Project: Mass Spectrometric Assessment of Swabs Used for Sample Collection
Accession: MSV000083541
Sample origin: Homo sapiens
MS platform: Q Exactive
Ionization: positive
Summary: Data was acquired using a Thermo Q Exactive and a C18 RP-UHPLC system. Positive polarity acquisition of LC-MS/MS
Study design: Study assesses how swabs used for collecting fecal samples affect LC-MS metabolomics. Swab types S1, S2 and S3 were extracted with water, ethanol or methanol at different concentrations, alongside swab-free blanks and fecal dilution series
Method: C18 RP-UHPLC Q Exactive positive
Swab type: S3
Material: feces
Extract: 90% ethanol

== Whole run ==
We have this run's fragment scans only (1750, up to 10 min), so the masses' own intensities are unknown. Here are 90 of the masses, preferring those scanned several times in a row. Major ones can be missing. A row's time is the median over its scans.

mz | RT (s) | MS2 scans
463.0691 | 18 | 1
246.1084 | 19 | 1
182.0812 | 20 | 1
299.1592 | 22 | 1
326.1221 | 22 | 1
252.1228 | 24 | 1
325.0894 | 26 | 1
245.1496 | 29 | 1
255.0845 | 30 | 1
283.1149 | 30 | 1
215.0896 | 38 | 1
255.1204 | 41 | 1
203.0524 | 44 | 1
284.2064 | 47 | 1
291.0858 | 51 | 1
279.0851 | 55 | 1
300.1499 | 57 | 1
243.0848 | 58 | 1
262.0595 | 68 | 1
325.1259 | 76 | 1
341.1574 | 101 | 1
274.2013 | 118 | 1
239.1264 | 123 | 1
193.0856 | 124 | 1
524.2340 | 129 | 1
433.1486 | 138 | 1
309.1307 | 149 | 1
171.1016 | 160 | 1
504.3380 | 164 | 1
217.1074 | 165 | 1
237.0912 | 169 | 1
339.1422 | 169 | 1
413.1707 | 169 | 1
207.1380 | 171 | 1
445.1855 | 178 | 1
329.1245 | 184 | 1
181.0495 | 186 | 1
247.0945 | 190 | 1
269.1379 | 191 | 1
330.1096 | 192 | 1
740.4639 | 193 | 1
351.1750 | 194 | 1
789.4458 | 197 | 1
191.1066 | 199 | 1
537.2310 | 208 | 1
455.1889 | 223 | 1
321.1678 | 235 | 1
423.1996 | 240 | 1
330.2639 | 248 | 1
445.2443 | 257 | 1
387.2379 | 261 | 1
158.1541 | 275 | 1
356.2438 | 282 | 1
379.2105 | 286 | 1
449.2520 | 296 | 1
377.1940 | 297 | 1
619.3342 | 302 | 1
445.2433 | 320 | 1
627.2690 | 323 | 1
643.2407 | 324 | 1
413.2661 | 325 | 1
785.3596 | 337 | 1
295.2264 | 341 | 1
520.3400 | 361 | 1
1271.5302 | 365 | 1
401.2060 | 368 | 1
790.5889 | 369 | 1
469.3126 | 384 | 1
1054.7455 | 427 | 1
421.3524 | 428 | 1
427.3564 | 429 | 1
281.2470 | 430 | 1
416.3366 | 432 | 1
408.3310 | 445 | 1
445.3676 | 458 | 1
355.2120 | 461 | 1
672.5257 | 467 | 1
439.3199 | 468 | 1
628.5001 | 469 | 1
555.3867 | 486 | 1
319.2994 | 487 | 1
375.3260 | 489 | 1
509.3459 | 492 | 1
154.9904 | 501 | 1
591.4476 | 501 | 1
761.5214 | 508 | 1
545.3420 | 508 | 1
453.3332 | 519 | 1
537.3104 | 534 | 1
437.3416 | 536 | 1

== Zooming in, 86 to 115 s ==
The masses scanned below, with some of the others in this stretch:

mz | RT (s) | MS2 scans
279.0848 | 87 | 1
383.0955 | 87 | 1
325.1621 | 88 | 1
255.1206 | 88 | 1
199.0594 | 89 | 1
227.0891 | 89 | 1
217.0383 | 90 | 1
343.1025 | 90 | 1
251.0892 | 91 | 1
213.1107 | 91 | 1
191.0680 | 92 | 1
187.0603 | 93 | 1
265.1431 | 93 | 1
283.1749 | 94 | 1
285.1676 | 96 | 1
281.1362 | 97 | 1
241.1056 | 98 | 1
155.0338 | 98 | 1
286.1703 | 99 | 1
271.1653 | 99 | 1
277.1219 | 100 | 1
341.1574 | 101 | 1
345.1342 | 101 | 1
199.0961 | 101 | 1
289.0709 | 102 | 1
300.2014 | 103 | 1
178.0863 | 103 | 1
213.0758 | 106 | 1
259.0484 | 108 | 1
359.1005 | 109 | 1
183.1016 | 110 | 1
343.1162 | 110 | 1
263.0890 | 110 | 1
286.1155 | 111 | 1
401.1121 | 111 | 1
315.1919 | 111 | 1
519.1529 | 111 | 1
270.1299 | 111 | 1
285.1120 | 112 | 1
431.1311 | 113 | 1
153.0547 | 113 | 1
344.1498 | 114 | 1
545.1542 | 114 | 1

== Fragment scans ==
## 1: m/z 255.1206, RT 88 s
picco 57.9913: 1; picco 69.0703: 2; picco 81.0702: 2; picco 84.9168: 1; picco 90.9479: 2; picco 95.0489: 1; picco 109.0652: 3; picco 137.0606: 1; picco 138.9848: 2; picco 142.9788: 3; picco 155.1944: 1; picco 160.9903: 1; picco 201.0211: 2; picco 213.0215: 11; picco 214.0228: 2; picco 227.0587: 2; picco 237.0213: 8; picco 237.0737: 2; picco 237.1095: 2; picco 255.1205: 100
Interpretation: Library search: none. No confident formula. Precursor loses H2O to 237.1095. Fragments with one fitting formula: 95.0489 C6H7O+, 81.0702 C6H9+, 69.0703 C5H9+.

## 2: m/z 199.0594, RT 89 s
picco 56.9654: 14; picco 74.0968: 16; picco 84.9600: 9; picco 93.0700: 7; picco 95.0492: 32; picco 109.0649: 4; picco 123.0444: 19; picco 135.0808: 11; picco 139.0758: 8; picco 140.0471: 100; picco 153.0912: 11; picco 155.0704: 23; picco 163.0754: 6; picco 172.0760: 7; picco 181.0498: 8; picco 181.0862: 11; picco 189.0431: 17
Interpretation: Peaks explained: 155.0704 C8H11O3+, 95.0492 C6H7O+. [M+H]+ of C9H10O5; a weak lead is Syringic acid, COc1cc(C(=O)O)cc(OC)c1O or something close to it. Estimated probability 0.66.
Possible structures for C9H10O5 [M+H]+ (probability): 34% Syringic acid, COc1cc(C(=O)O)cc(OC)c1O; 19% 3-Hydroxy-4,5-dimethoxybenzoic acid, COc1cc(C(=O)O)cc(O)c1OC; 47% something else

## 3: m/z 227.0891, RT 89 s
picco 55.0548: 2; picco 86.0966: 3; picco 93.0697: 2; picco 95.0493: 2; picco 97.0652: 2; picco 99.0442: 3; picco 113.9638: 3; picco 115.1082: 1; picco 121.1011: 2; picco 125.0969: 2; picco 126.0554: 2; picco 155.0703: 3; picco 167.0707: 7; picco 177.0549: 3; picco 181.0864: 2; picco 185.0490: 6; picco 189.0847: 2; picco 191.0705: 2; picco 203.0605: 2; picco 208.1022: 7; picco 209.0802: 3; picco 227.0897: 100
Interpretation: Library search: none. No confident formula. Fragments with one fitting formula: 155.0703 C8H11O3+, 99.0442 C5H7O2+, 97.0652 C6H9O+, 55.0548 C4H7+.

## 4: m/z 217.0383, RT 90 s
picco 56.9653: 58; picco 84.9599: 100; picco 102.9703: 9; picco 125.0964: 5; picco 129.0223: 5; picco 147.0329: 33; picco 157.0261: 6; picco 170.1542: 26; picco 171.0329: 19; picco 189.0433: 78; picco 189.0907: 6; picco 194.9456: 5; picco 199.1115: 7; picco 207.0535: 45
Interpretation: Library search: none. No confident formula. Precursor loses CO to 189.0433, CH2O2 to 171.0329.

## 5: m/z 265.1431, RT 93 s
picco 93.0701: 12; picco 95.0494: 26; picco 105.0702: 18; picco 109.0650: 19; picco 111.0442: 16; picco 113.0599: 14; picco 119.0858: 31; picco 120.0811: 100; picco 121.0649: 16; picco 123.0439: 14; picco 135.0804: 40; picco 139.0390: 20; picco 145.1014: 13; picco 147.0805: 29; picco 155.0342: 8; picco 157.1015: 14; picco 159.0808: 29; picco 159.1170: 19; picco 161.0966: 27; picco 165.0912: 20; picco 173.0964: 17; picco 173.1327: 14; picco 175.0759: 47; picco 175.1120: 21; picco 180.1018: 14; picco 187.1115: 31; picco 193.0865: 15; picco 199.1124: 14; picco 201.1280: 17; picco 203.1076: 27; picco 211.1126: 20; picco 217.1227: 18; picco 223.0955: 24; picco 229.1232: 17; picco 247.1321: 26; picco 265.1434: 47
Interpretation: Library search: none. No confident formula. Precursor loses H2O to 247.1321, C3H6 to 223.0955, 3 H2O to 211.1126, C6H10O4 to 119.0858. Fragments with one fitting formula: 139.0390 C7H7O3+, 135.0804 C9H11O+, 120.0811 C8H10N+, 119.0858 C9H11+, 95.0494 C6H7O+. Often a marker: 120.0811 (phenylalanine immonium); isomers are possible.

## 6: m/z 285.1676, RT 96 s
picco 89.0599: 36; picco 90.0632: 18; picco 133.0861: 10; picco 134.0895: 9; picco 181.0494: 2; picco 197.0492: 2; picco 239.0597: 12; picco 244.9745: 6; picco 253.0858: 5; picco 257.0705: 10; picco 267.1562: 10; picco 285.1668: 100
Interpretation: Assigned ions: 267.1562 C13H24NaO4+, 133.0861 C6H13O3+, 89.0599 C4H9O2+. Tentative composition C13H26NaO5+.

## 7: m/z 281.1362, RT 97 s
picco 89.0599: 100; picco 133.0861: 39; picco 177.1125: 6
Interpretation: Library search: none. Ranked ion formulas (unconfirmed): C13H22NaO5+ 0.12. Fragments with one fitting formula: 133.0861 C6H13O3+, 89.0599 C4H9O2+. Often a marker: 133.0861 (polyethylene glycol unit), 89.0599 (polyethylene glycol unit); isomers are possible.

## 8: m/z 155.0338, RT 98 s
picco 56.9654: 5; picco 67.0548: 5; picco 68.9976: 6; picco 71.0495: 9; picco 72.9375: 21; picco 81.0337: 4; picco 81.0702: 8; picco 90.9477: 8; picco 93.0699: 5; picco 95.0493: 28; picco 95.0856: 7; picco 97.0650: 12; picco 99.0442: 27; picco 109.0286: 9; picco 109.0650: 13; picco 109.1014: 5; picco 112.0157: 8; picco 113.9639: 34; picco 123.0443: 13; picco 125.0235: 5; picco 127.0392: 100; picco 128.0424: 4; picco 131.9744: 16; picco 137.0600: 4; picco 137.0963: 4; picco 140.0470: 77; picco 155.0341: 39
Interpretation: Likely formula C7H6O4 ([M+H]+, ion C7H7O4+).

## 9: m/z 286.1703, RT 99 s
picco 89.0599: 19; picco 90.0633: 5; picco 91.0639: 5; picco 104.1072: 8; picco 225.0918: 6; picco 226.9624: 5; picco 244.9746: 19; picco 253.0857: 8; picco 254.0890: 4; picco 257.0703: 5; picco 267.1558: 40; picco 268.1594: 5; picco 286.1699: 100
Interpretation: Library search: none. No confident formula. Fragments with one fitting formula: 104.1072 C5H14NO+. Often a marker: 104.1072 (choline); isomers are possible.

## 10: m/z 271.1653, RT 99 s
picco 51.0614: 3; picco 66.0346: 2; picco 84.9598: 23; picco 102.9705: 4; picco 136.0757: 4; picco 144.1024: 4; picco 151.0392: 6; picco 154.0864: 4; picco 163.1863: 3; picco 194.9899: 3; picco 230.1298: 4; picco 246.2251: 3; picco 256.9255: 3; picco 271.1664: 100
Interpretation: Ion formula C13H23N2O4+; adduct and structure open. This scan alone may not settle the call.

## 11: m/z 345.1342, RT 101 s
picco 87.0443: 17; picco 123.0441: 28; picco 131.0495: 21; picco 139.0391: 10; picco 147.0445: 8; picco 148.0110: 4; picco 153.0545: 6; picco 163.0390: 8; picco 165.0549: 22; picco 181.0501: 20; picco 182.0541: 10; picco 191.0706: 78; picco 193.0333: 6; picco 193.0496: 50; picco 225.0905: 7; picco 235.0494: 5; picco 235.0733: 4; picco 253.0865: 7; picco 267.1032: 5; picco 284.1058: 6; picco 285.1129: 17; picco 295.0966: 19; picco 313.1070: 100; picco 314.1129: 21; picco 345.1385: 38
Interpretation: Tentative composition C19H21O6+. This scan alone may not settle the call. Estimated probability 0.50.

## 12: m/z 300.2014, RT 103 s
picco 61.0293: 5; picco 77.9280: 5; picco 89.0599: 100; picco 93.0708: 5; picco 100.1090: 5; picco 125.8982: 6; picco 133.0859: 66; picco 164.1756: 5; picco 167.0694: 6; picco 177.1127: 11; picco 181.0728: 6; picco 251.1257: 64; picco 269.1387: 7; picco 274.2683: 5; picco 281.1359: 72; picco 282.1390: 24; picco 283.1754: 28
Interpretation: Assigned product ions: 283.1754 C12H27O7+, 133.0859 C6H13O3+, 93.0708 C7H9+, 89.0599 C4H9O2+. [M+NH4]+ of C12H26O7, probably Hexaethylene glycol, OCCOCCOCCOCCOCCOCCO. Estimated probability 0.79.
Possible structures for C12H26O7 [M+NH4]+ (probability): 79% Hexaethylene glycol, OCCOCCOCCOCCOCCOCCO; 21% something else

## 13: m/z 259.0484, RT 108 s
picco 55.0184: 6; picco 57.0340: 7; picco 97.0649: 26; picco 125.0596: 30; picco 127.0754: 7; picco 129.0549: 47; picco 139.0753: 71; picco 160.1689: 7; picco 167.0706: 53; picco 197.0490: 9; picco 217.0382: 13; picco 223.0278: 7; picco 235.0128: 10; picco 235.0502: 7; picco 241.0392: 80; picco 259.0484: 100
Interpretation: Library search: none. No confident formula. Precursor loses H2O to 241.0392, C2H2O to 217.0382. Fragments with one fitting formula: 167.0706 C9H11O3+, 129.0549 C6H9O3+, 127.0754 C7H11O2+, 125.0596 C7H9O2+, 97.0649 C6H9O+.

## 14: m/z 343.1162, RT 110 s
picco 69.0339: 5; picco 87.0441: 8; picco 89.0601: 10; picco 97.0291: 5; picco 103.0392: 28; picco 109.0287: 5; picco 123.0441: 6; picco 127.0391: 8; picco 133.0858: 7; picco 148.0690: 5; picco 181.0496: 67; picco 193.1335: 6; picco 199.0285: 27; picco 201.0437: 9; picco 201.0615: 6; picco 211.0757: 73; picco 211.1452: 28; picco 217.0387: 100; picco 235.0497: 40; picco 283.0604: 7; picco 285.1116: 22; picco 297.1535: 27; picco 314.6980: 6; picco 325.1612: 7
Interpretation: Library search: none. No confident formula. Fragments with one fitting formula: 133.0858 C6H13O3+, 127.0391 C6H7O3+, 103.0392 C4H7O3+, 89.0601 C4H9O2+, 87.0441 C4H7O2+.

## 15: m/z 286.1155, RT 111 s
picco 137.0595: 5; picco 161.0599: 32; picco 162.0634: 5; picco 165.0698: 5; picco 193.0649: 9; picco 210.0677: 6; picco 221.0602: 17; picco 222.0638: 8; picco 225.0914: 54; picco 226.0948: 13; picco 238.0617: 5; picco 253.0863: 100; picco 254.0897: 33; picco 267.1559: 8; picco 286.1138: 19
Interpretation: Likely formula C17H18O5 ([M+H-H2O]+, ion C17H17O4+). The selected precursor is its M+1 isotope peak. Estimated probability 0.74.

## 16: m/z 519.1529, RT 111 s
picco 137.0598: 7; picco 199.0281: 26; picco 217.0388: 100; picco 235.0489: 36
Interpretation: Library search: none. Ranked ion formulas (unconfirmed): C22H33O10P2+ 0.25.

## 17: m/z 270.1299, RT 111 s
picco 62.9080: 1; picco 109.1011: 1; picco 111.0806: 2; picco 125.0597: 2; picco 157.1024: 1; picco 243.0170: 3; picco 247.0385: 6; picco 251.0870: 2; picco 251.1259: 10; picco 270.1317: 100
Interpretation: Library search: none. No confident formula. Fragments with one fitting formula: 111.0806 C7H11O+, 109.1011 C8H13+.

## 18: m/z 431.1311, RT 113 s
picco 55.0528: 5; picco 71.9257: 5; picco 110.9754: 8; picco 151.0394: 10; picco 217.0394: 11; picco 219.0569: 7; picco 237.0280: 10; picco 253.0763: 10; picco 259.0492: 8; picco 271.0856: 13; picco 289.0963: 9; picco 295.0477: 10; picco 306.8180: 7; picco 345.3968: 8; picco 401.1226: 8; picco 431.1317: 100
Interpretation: Ion formula C20H24NaO9+; adduct and structure open. This ion alone may not settle the call.

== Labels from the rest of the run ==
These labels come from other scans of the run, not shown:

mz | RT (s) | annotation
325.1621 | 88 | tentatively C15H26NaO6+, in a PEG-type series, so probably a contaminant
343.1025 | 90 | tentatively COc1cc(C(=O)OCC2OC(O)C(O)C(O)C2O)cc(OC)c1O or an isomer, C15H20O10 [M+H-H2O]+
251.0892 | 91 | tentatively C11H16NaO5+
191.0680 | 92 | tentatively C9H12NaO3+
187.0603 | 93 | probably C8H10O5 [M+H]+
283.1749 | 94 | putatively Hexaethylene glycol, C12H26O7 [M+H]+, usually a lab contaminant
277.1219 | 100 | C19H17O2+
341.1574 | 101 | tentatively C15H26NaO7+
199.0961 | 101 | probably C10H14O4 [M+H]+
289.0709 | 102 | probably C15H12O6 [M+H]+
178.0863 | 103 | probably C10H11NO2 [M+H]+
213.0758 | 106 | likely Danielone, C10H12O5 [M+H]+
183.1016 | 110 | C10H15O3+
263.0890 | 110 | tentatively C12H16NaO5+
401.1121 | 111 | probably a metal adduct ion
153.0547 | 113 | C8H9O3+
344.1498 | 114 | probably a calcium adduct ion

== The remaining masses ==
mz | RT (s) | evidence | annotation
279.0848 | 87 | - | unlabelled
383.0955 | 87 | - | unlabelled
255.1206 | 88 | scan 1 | unlabelled
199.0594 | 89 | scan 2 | tentatively Syringic acid or an isomer, C9H10O5 [M+H]+
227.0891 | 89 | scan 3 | unlabelled
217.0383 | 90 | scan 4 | unlabelled
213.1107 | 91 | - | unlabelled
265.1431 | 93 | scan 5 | unlabelled
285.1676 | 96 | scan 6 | tentatively C13H26NaO5+
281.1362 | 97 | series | likely an ethoxylated polymer, in a series with steps of C2H4O
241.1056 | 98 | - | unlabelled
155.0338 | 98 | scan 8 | probably C7H6O4 [M+H]+
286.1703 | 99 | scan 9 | unlabelled
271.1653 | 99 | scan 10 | probably C13H23N2O4+
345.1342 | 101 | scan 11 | tentatively C19H21O6+
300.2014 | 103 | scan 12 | likely Hexaethylene glycol, C12H26O7 [M+NH4]+, usually a lab contaminant
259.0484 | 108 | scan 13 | unlabelled
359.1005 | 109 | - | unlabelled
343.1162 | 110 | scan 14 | unlabelled
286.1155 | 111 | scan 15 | perhaps an isotope peak of C17H17O4+
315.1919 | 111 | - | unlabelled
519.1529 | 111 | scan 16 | unlabelled
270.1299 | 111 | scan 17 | unlabelled
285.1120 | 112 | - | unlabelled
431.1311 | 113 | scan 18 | probably C20H24NaO9+
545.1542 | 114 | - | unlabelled